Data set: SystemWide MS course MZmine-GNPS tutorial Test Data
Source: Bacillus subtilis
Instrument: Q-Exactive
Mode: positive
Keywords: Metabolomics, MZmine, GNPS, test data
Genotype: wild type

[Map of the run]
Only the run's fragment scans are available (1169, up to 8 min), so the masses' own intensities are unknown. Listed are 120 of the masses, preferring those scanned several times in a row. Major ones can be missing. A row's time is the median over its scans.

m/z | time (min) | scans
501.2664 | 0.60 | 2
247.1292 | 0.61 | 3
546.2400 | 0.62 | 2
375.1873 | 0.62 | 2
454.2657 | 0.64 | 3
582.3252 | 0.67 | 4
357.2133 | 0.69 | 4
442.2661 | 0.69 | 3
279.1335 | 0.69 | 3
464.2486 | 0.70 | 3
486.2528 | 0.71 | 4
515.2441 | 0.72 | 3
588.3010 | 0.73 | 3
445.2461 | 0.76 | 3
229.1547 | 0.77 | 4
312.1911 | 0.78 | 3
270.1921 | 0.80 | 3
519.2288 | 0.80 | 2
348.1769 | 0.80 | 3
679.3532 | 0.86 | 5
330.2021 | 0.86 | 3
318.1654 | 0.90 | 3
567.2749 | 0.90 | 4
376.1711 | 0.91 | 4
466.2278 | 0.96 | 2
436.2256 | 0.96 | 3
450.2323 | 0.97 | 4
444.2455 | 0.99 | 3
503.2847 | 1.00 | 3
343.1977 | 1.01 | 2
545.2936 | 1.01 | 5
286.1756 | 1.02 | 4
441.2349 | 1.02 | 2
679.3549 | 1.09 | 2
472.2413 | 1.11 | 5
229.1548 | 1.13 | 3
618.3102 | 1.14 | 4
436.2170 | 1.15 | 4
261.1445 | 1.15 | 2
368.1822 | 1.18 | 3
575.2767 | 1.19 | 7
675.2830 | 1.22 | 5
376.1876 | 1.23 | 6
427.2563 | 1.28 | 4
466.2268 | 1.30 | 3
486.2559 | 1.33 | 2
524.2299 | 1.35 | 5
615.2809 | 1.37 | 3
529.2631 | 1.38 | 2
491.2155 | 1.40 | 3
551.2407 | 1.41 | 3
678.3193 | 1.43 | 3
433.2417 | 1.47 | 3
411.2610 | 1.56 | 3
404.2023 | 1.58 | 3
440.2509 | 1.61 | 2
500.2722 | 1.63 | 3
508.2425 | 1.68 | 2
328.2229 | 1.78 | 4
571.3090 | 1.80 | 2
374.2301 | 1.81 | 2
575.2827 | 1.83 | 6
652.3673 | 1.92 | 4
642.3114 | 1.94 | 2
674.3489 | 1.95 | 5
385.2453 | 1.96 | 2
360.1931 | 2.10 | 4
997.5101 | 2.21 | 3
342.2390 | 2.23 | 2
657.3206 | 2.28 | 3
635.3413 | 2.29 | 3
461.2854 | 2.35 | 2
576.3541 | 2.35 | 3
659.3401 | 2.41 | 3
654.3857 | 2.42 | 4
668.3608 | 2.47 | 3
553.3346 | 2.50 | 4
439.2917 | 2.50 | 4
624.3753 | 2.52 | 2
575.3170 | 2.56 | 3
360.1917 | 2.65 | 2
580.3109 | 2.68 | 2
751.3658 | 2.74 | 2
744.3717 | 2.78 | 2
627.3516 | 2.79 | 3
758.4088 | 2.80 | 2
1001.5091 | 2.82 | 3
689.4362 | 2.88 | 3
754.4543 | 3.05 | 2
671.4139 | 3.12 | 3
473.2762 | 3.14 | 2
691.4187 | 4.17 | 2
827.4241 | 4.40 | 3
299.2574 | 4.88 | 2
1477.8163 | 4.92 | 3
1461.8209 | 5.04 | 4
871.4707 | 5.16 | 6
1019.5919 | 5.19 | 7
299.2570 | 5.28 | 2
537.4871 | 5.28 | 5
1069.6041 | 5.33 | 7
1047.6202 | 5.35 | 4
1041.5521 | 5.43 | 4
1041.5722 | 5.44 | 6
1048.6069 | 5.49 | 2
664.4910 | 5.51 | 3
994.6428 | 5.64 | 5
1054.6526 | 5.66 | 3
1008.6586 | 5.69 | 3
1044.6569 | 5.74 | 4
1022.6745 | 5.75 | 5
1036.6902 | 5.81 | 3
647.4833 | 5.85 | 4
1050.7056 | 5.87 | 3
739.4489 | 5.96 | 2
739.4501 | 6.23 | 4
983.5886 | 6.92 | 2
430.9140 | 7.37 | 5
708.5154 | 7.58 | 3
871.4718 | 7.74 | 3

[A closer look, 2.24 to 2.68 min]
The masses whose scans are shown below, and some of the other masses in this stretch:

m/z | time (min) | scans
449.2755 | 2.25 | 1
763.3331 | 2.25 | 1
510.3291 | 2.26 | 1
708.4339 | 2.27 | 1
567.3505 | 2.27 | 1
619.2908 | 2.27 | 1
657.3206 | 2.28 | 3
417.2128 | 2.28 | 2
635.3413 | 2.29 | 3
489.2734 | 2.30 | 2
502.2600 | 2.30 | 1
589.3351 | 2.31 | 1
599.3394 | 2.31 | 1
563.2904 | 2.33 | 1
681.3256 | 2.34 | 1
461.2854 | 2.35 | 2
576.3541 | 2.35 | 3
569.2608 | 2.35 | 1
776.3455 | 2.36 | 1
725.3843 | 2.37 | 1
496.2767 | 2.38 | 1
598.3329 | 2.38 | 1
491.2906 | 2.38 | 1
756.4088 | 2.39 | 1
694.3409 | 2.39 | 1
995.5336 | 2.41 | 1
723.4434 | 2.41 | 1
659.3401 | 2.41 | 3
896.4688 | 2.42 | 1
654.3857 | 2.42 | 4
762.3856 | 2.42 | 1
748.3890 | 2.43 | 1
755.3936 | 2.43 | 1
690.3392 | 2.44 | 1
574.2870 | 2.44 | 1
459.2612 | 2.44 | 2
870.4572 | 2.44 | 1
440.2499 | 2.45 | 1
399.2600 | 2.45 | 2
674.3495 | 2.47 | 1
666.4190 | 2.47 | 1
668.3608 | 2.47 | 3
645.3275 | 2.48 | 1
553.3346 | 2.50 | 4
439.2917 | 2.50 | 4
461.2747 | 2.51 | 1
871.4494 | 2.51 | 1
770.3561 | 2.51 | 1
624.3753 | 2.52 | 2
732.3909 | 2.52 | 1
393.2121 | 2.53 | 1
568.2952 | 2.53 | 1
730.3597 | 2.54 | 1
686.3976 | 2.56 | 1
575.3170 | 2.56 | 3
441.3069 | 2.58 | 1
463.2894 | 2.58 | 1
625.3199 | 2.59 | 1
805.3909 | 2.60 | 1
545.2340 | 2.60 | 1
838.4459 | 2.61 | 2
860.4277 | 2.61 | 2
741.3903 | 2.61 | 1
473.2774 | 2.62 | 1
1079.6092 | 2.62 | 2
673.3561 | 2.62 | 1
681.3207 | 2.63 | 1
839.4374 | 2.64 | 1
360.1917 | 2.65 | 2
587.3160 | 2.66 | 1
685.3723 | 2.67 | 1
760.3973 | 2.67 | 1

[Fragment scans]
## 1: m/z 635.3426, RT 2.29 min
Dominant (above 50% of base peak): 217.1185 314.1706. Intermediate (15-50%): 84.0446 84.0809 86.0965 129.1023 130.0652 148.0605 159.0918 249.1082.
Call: Tentative formulas, best first: C35H47N4O7+, score 0.09. Fragments with one fitting formula: 159.0918 C10H11N2+, 148.0605 C5H10NO4+, 130.0652 C9H8N+, 129.1023 C6H13N2O+, 86.0965 C5H12N+, 84.0809 C5H10N+, 84.0446 C4H6NO+. Commonly read as 159.0918 (tryptophan immonium), 130.0652 (indole methylene), 86.0965 (leucine or isoleucine immonium), though other structures fit.

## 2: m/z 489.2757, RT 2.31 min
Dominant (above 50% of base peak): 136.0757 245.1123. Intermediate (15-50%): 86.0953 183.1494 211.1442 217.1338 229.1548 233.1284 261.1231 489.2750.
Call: Fragments with one fitting formula: 136.0757 C8H10NO+. Commonly read as 136.0757 (tyrosine immonium), though other structures fit.

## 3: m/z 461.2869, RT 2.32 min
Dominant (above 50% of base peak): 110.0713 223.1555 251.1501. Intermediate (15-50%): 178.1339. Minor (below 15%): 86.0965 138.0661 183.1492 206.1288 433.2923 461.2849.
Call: Tentative formulas, best first: C23H37N6O4+, score 0.32. Fragments with one fitting formula: 138.0661 C6H8N3O+, 110.0713 C5H8N3+, 86.0965 C5H12N+. Commonly read as 110.0713 (histidine immonium), though other structures fit.

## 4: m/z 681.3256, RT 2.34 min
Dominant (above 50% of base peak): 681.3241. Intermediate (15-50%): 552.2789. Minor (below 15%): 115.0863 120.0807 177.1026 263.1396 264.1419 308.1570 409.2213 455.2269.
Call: Fragments with one fitting formula: 120.0807 C8H10N+, 115.0863 C5H11N2O+.

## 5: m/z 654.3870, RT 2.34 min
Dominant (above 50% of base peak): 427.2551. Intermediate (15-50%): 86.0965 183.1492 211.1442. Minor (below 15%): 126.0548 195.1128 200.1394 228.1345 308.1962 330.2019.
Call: Fragments with one fitting formula: 126.0548 C6H8NO2+, 86.0965 C5H12N+. Commonly read as 86.0965 (leucine or isoleucine immonium), though other structures fit.

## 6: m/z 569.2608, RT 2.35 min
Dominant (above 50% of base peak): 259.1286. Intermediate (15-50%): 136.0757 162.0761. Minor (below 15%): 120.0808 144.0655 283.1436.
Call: Tentative formulas, best first: C29H37N4O8+, score 0.13. Fragments with one fitting formula: 162.0761 C6H12NO4+, 136.0757 C8H10NO+, 120.0808 C8H10N+. Commonly read as 136.0757 (tyrosine immonium), though other structures fit.

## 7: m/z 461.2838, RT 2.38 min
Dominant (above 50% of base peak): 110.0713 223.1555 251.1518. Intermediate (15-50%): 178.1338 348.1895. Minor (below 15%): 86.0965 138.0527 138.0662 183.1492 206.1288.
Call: Fragments with one fitting formula: 138.0662 C6H8N3O+, 110.0713 C5H8N3+, 86.0965 C5H12N+. Commonly read as 110.0713 (histidine immonium), though other structures fit.

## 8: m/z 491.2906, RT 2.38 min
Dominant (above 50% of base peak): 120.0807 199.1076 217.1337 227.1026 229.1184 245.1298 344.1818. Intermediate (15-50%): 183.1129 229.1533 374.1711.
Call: Fragments with one fitting formula: 120.0807 C8H10N+. Commonly read as 120.0807 (phenylalanine immonium), though other structures fit.

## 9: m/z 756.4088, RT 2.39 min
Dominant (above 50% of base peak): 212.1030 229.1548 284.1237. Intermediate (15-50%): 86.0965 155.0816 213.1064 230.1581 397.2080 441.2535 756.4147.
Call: Fragments with one fitting formula: 155.0816 C7H11N2O2+, 86.0965 C5H12N+. Commonly read as 86.0965 (leucine or isoleucine immonium), though other structures fit.

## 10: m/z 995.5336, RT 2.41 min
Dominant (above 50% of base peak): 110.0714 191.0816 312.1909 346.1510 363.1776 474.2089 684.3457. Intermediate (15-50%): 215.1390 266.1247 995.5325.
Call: Fragments with one fitting formula: 110.0714 C5H8N3+. Commonly read as 110.0714 (histidine immonium), though other structures fit.

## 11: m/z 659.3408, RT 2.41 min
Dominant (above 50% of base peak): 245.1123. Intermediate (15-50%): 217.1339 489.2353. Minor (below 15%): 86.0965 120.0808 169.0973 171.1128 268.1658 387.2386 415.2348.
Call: Likely CC(NC(=O)C(N)C(C)C)C(=O)N1CCCC1C(=O)NC(Cc1ccccc1)C(=O)N1CCCC1C(=O)NC(CCC(=O)O)C(=O)O or a close isomer (C32H46N6O9, [M+H]+). Likely class: Carboxylic acids and derivatives.
Assigned peaks:
  m/z 120.0808 C8H10N+
  m/z 217.1339 C13H17N2O+
  m/z 245.1123 C8H15N5O4+•
  m/z 268.1658 C13H22N3O3+
  m/z 489.2353 C24H33N4O7+

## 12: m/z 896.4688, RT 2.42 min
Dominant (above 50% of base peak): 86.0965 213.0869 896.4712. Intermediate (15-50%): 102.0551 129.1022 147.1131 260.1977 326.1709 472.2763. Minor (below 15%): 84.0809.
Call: Fragments with one fitting formula: 147.1131 C6H15N2O2+, 129.1022 C6H13N2O+, 102.0551 C4H8NO2+, 86.0965 C5H12N+, 84.0809 C5H10N+. Commonly read as 86.0965 (leucine or isoleucine immonium), though other structures fit.

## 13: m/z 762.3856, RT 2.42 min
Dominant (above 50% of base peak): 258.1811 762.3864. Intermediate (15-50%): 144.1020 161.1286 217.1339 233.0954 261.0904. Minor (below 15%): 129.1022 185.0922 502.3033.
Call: Fragments with one fitting formula: 161.1286 C7H17N2O2+, 144.1020 C7H14NO2+, 129.1022 C6H13N2O+.

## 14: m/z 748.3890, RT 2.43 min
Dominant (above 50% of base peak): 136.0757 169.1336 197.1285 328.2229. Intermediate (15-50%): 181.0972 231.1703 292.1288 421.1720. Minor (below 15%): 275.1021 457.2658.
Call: [M+H]+ of C35H53N7O11; a weak lead is CC(C)CC(NC(=O)C(NC(=O)C1CCCN1C(=O)C(CCC(=O)O)NC(=O)C(CCC(N)=O)NC(=O)C(N)Cc1ccc(O)cc1)C(C)C)C(=O)O or something close to it. Likely class: Carboxylic acids and derivatives.
Assigned peaks:
  m/z 136.0757 C8H10NO+
  m/z 169.1336 C9H17N2O+
  m/z 181.0972 C9H13N2O2+
  m/z 197.1285 C10H17N2O2+
  m/z 231.1703 C11H23N2O3+
  m/z 275.1021 C14H15N2O4+
  m/z 292.1288 C14H18N3O4+
  m/z 328.2229 C16H30N3O4+
Chance of each structure for C35H53N7O11 [M+H]+:
  37% CC(C)CC(NC(=O)C(NC(=O)C1CCCN1C(=O)C(CCC(=O)O)NC(=O)C(CCC(N)=O)NC(=O)C(N)Cc1ccc(O)cc1)C(C)C)C(=O)O
  63% other

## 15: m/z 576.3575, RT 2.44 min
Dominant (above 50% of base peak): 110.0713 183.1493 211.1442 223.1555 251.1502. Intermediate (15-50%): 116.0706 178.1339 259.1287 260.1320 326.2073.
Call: Fragments with one fitting formula: 116.0706 C5H10NO2+, 110.0713 C5H8N3+. Commonly read as 110.0713 (histidine immonium), though other structures fit.

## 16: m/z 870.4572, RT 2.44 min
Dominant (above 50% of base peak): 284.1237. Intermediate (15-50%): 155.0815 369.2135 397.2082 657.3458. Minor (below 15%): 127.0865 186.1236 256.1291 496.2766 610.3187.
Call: Fragments with one fitting formula: 155.0815 C7H11N2O2+, 127.0865 C6H11N2O+.

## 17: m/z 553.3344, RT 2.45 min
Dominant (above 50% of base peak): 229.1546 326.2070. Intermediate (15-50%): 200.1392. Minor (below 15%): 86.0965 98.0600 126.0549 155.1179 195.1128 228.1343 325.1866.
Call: [M+H]+ of C26H44N6O7; a weak lead is CCC(C)C(NC(=O)C(N)CC(N)=O)C(=O)N1CCCC1C(=O)N1CCCC1C(=O)NC(CC(C)C)C(=O)O or something close to it. Likely class: Polypeptides.
Assigned peaks:
  m/z 86.0965 C5H12N+
  m/z 126.0549 C6H8NO2+
  m/z 200.1392 C9H18N3O2+
  m/z 228.1343 C10H18N3O3+
  m/z 229.1546 C11H21N2O3+
  m/z 326.2070 C16H28N3O4+

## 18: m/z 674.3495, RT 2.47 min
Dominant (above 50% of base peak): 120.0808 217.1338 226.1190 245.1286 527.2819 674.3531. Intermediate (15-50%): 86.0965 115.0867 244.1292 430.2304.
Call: Likely CC(C)C(NC(=O)C(CO)NC(=O)C(CCC(N)=O)NC(=O)C1CCCN1C(=O)C1CCCN1C(=O)C(N)Cc1ccccc1)C(=O)O or a close isomer (C32H47N7O9, [M+H]+). Likely class: Polypeptides.
Assigned peaks:
  m/z 86.0965 C5H12N+
  m/z 115.0867 C5H11N2O+
  m/z 120.0808 C8H10N+
  m/z 217.1338 C13H17N2O+
  m/z 226.1190 C10H16N3O3+
  m/z 244.1292 C10H18N3O4+
  m/z 245.1286 C14H17N2O2+
  m/z 430.2304 C18H32N5O7+
  m/z 527.2819 C23H39N6O8+
  m/z 674.3531 C32H48N7O9+ precursor

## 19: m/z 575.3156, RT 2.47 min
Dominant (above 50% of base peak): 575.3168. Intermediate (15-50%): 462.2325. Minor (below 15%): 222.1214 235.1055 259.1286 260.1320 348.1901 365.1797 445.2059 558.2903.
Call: Appears at about the same time as scan 17, and together they fit one molecule, C26H44N6O7, as [M+H]+ there and [M+Na]+ here. [M+Na]+ of C26H44N6O7; a weak lead is CCC(C)C(NC(=O)C(N)CC(N)=O)C(=O)N1CCCC1C(=O)N1CCCC1C(=O)NC(CC(C)C)C(=O)O or something close to it.
Assigned peaks:
  m/z 222.1214 C9H17N3NaO2+
  m/z 235.1055 C10H16N2NaO3+
  m/z 348.1901 C16H27N3NaO4+
  m/z 365.1797 C15H26N4NaO5+
  m/z 445.2059 C20H30N4NaO6+
  m/z 462.2325 C20H33N5NaO6+
  m/z 558.2903 C26H41N5NaO7+ (loss of NH3)
  m/z 575.3168 C26H44N6NaO7+ precursor
Chance of each structure for C26H44N6O7 [M+Na]+:
  43% CCC(C)C(NC(=O)C(N)CC(N)=O)C(=O)N1CCCC1C(=O)N1CCCC1C(=O)NC(CC(C)C)C(=O)O
  3% CCC(C)C(NC(=O)C1CCCN1C(=O)C1CCCN1C(=O)C(NC(=O)C(N)CC(N)=O)C(C)CC)C(=O)O (in silico)
  54% other

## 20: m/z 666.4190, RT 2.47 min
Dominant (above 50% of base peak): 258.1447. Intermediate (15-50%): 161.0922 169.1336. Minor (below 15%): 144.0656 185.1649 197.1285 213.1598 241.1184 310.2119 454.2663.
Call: Fragments with one fitting formula: 169.1336 C9H17N2O+, 161.0922 C6H13N2O3+, 144.0656 C6H10NO3+.

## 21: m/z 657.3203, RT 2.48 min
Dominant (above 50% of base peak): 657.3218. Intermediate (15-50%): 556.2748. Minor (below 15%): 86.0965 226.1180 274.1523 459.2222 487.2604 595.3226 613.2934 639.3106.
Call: Ion C30H46N6NaO9+, likely [M+Na]+ of C30H46N6O9; structure open.
Assigned peaks:
  m/z 86.0965 C5H12N+
  m/z 226.1180 C10H16N3O3+
  m/z 274.1523 C13H21N3NaO2+
  m/z 459.2222 C21H32N4NaO6+
  m/z 556.2748 C26H39N5NaO7+
  m/z 595.3226 C29H44N6NaO6+ (loss of CH2O3)
  m/z 639.3106 C30H44N6NaO8+ (loss of H2O)
  m/z 657.3218 C30H46N6NaO9+ precursor
Chance of each structure for C30H46N6O9 [M+Na]+:
  7% CCC(C)C(NC(=O)C1CCCN1C(=O)C1CCC(=O)N1)C(=O)N1CCCC1C(=O)N1CCCC1C(=O)NC(C(=O)O)C(C)O (in silico)
  5% CC(C)CC(NC(=O)C1CCCN1C(=O)C1CCC(=O)N1)C(=O)N1CCCC1C(=O)N1CCCC1C(=O)NC(C(=O)O)C(C)O (in silico)
  88% other

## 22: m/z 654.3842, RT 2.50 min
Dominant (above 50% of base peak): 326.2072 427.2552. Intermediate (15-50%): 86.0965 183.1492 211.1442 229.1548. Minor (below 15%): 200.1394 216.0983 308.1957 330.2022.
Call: [M+H]+ of C30H51N7O9; a weak lead is CCC(C)C(NC(=O)C(N)CC(N)=O)C(=O)N1CCCC1C(=O)N1CCCC1C(=O)NC(CC(C)C)C(=O)NC(C(=O)O)C(C)O or something close to it. Likely class: Polypeptides.
Assigned peaks:
  m/z 86.0965 C5H12N+
  m/z 183.1492 C10H19N2O+
  m/z 200.1394 C9H18N3O2+
  m/z 211.1442 C11H19N2O2+
  m/z 216.0983 C8H14N3O4+
  m/z 229.1548 C11H21N2O3+
  m/z 308.1957 C14H24N6O2+•
  m/z 326.2072 C16H28N3O4+
  m/z 330.2022 C15H28N3O5+
  m/z 427.2552 C20H35N4O6+
Chance of each structure for C30H51N7O9 [M+H]+:
  17% CCC(C)C(NC(=O)C(N)CC(N)=O)C(=O)N1CCCC1C(=O)N1CCCC1C(=O)NC(CC(C)C)C(=O)NC(C(=O)O)C(C)O
  6% CC(C)CC(NC(=O)C1CCCN1C(=O)C1CCCN1C(=O)C(CC(C)C)NC(=O)C(N)CC(N)=O)C(=O)NC(C(=O)O)C(C)O
  77% other

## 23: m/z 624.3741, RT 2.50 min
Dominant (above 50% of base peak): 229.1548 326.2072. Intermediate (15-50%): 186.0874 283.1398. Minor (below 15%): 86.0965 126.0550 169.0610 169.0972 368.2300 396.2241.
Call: Fragments with one fitting formula: 169.0972 C8H13N2O2+, 169.0610 C7H9N2O3+, 86.0965 C5H12N+.

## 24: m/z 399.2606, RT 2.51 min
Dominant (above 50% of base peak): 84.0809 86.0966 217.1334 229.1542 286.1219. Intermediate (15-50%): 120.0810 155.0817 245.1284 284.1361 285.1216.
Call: Ion C19H35N4O5+, likely [M+H]+ of C19H34N4O5; structure open. Likely class: Polypeptides. This scan alone may not settle the call.
Assigned peaks:
  m/z 84.0809 C5H10N+
  m/z 86.0966 C5H12N+
  m/z 120.0810 C8H10N+
  m/z 155.0817 C7H11N2O2+
  m/z 217.1334 C13H17N2O+
  m/z 229.1542 C11H21N2O3+
  m/z 284.1361 C13H20N2O5+•

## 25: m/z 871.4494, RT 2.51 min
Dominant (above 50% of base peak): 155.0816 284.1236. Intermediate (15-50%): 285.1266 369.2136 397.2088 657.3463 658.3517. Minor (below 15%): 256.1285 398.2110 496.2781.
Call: Fragments with one fitting formula: 155.0816 C7H11N2O2+.

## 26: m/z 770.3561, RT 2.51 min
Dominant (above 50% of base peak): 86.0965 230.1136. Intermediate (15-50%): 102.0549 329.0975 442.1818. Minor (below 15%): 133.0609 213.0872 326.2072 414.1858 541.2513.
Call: Ion C33H52N7O14+, likely [M+H]+ of C33H51N7O14; structure open. Likely class: Carboxylic acids and derivatives.
Assigned peaks:
  m/z 86.0965 C5H12N+
  m/z 102.0549 C4H8NO2+
  m/z 133.0609 C4H9N2O3+
  m/z 213.0872 C9H13N2O4+
  m/z 230.1136 C9H16N3O4+
  m/z 326.2072 C16H28N3O4+
  m/z 329.0975 C13H17N2O8+
  m/z 442.1818 C19H28N3O9+
  m/z 541.2513 C24H37N4O10+

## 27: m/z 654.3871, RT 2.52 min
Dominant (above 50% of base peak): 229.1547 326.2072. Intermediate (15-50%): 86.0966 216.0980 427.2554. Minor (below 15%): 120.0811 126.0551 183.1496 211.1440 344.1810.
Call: Fragments with one fitting formula: 126.0551 C6H8NO2+, 120.0811 C8H10N+, 86.0966 C5H12N+. Commonly read as 86.0966 (leucine or isoleucine immonium), though other structures fit.

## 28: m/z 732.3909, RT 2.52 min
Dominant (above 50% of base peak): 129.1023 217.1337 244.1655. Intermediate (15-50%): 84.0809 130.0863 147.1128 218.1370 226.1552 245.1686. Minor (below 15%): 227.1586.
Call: Fragments with one fitting formula: 147.1128 C6H15N2O2+, 130.0863 C6H12NO2+, 129.1023 C6H13N2O+, 84.0809 C5H10N+. Commonly read as 84.0809 (lysine or pipecolate immonium), though other structures fit.

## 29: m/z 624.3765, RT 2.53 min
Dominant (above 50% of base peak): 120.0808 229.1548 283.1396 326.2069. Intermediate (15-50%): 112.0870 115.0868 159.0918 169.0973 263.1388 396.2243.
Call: Fragments with one fitting formula: 169.0973 C8H13N2O2+, 159.0918 C10H11N2+, 120.0808 C8H10N+, 115.0868 C5H11N2O+, 112.0870 C5H10N3+. Commonly read as 159.0918 (tryptophan immonium), 120.0808 (phenylalanine immonium), though other structures fit.

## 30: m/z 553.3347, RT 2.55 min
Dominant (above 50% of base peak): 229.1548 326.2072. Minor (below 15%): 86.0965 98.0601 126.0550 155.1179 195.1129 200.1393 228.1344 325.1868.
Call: [M+H]+ of C26H44N6O7; a weak lead is CCC(C)C(NC(=O)C(N)CC(N)=O)C(=O)N1CCCC1C(=O)N1CCCC1C(=O)NC(CC(C)C)C(=O)O or something close to it. Likely class: Polypeptides.
Assigned peaks:
  m/z 86.0965 C5H12N+
  m/z 126.0550 C6H8NO2+
  m/z 200.1393 C9H18N3O2+
  m/z 228.1344 C10H18N3O3+
  m/z 229.1548 C11H21N2O3+
  m/z 326.2072 C16H28N3O4+

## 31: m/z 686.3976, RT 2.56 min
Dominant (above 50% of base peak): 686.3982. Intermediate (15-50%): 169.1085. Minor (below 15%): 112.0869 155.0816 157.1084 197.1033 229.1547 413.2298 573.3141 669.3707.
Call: [M+H]+ of C33H51N9O7; a weak lead is CCC(C)C(NC(=O)C1CCCN1C(=O)C(Cc1ccccc1)NC(=O)C1CCCN1C(=O)CNC(=O)C(N)CCCNC(=N)N)C(=O)O or something close to it. Likely class: Polypeptides.
Assigned peaks:
  m/z 112.0869 C5H10N3+
  m/z 155.0816 C7H11N2O2+
  m/z 157.1084 C6H13N4O+
  m/z 169.1085 C7H13N4O+
  m/z 197.1033 C8H13N4O2+
  m/z 229.1547 C11H21N2O3+
  m/z 573.3141 C27H41N8O6+
  m/z 669.3707 C33H49N8O7+ (loss of NH3)
  m/z 686.3982 C33H52N9O7+ precursor

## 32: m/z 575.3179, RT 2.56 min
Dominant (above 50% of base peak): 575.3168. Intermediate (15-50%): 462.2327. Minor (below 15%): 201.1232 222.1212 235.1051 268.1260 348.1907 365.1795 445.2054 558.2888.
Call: Elutes with scan 17, and the two masses fit one molecule, C26H44N6O7, as [M+H]+ there and [M+Na]+ here. [M+Na]+ of C26H44N6O7; a weak lead is CCC(C)C(NC(=O)C(N)CC(N)=O)C(=O)N1CCCC1C(=O)N1CCCC1C(=O)NC(CC(C)C)C(=O)O or something close to it. Likely class: Polypeptides.
Assigned peaks:
  m/z 201.1232 C9H17N2O3+
  m/z 222.1212 C9H17N3NaO2+
  m/z 235.1051 C10H16N2NaO3+
  m/z 365.1795 C15H26N4NaO5+
  m/z 445.2054 C20H30N4NaO6+
  m/z 462.2327 C20H33N5NaO6+
  m/z 558.2888 C26H41N5NaO7+ (loss of NH3)
  m/z 575.3168 C26H44N6NaO7+ precursor
Chance of each structure for C26H44N6O7 [M+Na]+:
  43% CCC(C)C(NC(=O)C(N)CC(N)=O)C(=O)N1CCCC1C(=O)N1CCCC1C(=O)NC(CC(C)C)C(=O)O
  3% CCC(C)C(NC(=O)C1CCCN1C(=O)C1CCCN1C(=O)C(NC(=O)C(N)CC(N)=O)C(C)CC)C(=O)O (in silico)
  54% other

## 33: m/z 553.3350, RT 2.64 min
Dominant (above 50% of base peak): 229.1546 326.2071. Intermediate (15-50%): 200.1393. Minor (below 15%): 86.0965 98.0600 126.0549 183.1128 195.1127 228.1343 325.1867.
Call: [M+H]+ of C26H44N6O7; a weak lead is CCC(C)C(NC(=O)C(N)CC(N)=O)C(=O)N1CCCC1C(=O)N1CCCC1C(=O)NC(CC(C)C)C(=O)O or something close to it. Likely class: Polypeptides.
Assigned peaks:
  m/z 86.0965 C5H12N+
  m/z 126.0549 C6H8NO2+
  m/z 195.1127 C10H15N2O2+
  m/z 200.1393 C9H18N3O2+
  m/z 228.1343 C10H18N3O3+
  m/z 229.1546 C11H21N2O3+
  m/z 326.2071 C16H28N3O4+

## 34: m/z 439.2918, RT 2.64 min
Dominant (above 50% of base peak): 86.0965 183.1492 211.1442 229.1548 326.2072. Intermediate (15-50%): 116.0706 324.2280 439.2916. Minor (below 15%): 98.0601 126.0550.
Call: Ion C22H39N4O5+, likely [M+H]+ of C22H38N4O5; structure open. Likely class: Polypeptides.
Assigned peaks:
  m/z 86.0965 C5H12N+
  m/z 98.0601 C5H8NO+
  m/z 116.0706 C5H10NO2+
  m/z 126.0550 C6H8NO2+
  m/z 183.1492 C10H19N2O+
  m/z 211.1442 C11H19N2O2+
  m/z 229.1548 C11H21N2O3+
  m/z 324.2280 C17H30N3O3+
  m/z 326.2072 C16H28N3O4+
  m/z 439.2916 C22H39N4O5+ precursor
Chance of each structure for C22H38N4O5 [M+H]+:
  7% CC(C)CC(N)C(=O)N1CCCC1C(=O)NC(CC(C)C)C(=O)N1CCCC1C(=O)O (in silico)
  4% CCC(C)C(N)C(=O)N1CCCC1C(=O)NC(CC(C)C)C(=O)N1CCCC1C(=O)O (in silico)
  3% CCC(C)C(NC(=O)C1CCCN1C(=O)C(N)CC(C)C)C(=O)N1CCCC1C(=O)O (in silico)
  86% other

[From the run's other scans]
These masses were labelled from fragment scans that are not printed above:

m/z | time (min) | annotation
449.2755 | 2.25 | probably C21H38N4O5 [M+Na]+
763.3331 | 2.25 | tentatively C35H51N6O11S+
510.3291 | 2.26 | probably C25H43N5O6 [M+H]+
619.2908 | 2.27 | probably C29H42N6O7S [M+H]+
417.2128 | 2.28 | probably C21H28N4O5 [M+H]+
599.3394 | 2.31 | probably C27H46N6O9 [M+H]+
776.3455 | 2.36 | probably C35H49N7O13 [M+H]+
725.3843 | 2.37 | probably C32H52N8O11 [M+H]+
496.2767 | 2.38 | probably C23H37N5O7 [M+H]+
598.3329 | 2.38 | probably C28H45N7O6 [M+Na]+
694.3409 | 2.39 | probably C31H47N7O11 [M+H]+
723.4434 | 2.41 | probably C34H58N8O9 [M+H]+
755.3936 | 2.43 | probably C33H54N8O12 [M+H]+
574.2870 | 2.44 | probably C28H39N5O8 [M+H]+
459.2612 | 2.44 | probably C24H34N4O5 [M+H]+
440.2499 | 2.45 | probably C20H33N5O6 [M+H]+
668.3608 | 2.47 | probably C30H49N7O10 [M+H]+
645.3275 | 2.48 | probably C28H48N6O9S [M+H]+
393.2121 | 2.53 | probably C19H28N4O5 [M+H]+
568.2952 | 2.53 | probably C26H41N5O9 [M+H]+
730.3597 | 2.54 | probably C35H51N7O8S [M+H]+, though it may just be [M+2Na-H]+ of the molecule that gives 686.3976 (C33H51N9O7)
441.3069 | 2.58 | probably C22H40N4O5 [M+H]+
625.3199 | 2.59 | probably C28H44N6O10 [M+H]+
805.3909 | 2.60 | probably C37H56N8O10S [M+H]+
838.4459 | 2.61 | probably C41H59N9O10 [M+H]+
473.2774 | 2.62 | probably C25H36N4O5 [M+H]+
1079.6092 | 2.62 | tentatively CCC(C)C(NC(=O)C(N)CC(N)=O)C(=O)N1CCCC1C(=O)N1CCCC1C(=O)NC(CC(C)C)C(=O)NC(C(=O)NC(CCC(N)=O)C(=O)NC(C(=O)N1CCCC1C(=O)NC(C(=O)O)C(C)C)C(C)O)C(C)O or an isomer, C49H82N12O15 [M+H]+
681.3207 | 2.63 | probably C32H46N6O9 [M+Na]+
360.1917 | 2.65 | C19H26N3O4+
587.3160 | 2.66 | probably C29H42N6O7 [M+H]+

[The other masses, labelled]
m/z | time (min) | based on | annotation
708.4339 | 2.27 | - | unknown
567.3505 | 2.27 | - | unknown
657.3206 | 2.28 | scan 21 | probably C30H46N6O9 [M+Na]+
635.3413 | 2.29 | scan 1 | unknown
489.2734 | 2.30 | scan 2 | unknown
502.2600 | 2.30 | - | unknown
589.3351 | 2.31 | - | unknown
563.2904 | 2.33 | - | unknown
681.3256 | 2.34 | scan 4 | unknown
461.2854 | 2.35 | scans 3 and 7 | unknown
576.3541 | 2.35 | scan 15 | unknown
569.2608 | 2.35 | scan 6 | unknown
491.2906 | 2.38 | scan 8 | unknown
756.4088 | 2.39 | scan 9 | unknown
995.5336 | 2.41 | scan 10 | unknown
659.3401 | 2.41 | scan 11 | likely CC(NC(=O)C(N)C(C)C)C(=O)N1CCCC1C(=O)NC(Cc1ccccc1)C(=O)N1CCCC1C(=O)NC(CCC(=O)O)C(=O)O or an isomer, C32H46N6O9 [M+H]+
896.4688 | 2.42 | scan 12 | unknown
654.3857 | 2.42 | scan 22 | tentatively CCC(C)C(NC(=O)C(N)CC(N)=O)C(=O)N1CCCC1C(=O)N1CCCC1C(=O)NC(CC(C)C)C(=O)NC(C(=O)O)C(C)O or an isomer, C30H51N7O9 [M+H]+
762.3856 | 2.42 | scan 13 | unknown
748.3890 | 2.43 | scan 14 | tentatively CC(C)CC(NC(=O)C(NC(=O)C1CCCN1C(=O)C(CCC(=O)O)NC(=O)C(CCC(N)=O)NC(=O)C(N)Cc1ccc(O)cc1)C(C)C)C(=O)O or an isomer, C35H53N7O11 [M+H]+
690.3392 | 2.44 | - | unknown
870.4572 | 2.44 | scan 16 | unknown
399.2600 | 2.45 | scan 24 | probably C19H34N4O5 [M+H]+
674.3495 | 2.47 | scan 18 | likely CC(C)C(NC(=O)C(CO)NC(=O)C(CCC(N)=O)NC(=O)C1CCCN1C(=O)C1CCCN1C(=O)C(N)Cc1ccccc1)C(=O)O or an isomer, C32H47N7O9 [M+H]+
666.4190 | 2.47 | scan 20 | unknown
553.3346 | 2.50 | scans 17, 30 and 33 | tentatively CCC(C)C(NC(=O)C(N)CC(N)=O)C(=O)N1CCCC1C(=O)N1CCCC1C(=O)NC(CC(C)C)C(=O)O or an isomer, C26H44N6O7 [M+H]+
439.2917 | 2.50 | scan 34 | probably C22H38N4O5 [M+H]+
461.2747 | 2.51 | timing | probably [M+Na]+ of the molecule that gives 439.2917 (C22H38N4O5)
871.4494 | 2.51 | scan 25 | unknown
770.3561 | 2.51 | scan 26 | probably C33H51N7O14 [M+H]+
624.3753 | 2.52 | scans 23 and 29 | unknown
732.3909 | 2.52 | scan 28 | unknown
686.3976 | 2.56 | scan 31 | tentatively CCC(C)C(NC(=O)C1CCCN1C(=O)C(Cc1ccccc1)NC(=O)C1CCCN1C(=O)CNC(=O)C(N)CCCNC(=N)N)C(=O)O or an isomer, C33H51N9O7 [M+H]+
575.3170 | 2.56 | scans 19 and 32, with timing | probably [M+Na]+ of the molecule that gives 553.3346 (C26H44N6O7)
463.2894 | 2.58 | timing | probably [M+Na]+ of the molecule that gives 441.3069 (C22H40N4O5)
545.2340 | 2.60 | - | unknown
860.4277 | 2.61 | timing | probably [M+Na]+ of the molecule that gives 838.4459 (C41H59N9O10)
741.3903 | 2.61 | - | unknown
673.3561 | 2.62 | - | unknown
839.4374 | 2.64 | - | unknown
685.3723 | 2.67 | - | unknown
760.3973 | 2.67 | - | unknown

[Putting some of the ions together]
- At 2.50 min, 2 masses probably come from one molecule, tentatively CCC(C)C(NC(=O)C(N)CC(N)=O)C(=O)N1CCCC1C(=O)N1CCCC1C(=O)NC(CC(C)C)C(=O)O or an isomer (C26H44N6O7): 553.3346 [M+H]+ and 575.3170 [M+Na]+.
- At 2.50 min, 2 masses probably come from one molecule, C22H38N4O5: 439.2917 [M+H]+ and 461.2747 [M+Na]+.
- At 2.58 min, 2 masses probably come from one molecule, C22H40N4O5: 441.3069 [M+H]+ and 463.2894 [M+Na]+.
- At 2.61 min, 2 masses probably come from one molecule, C41H59N9O10: 838.4459 [M+H]+ and 860.4277 [M+Na]+.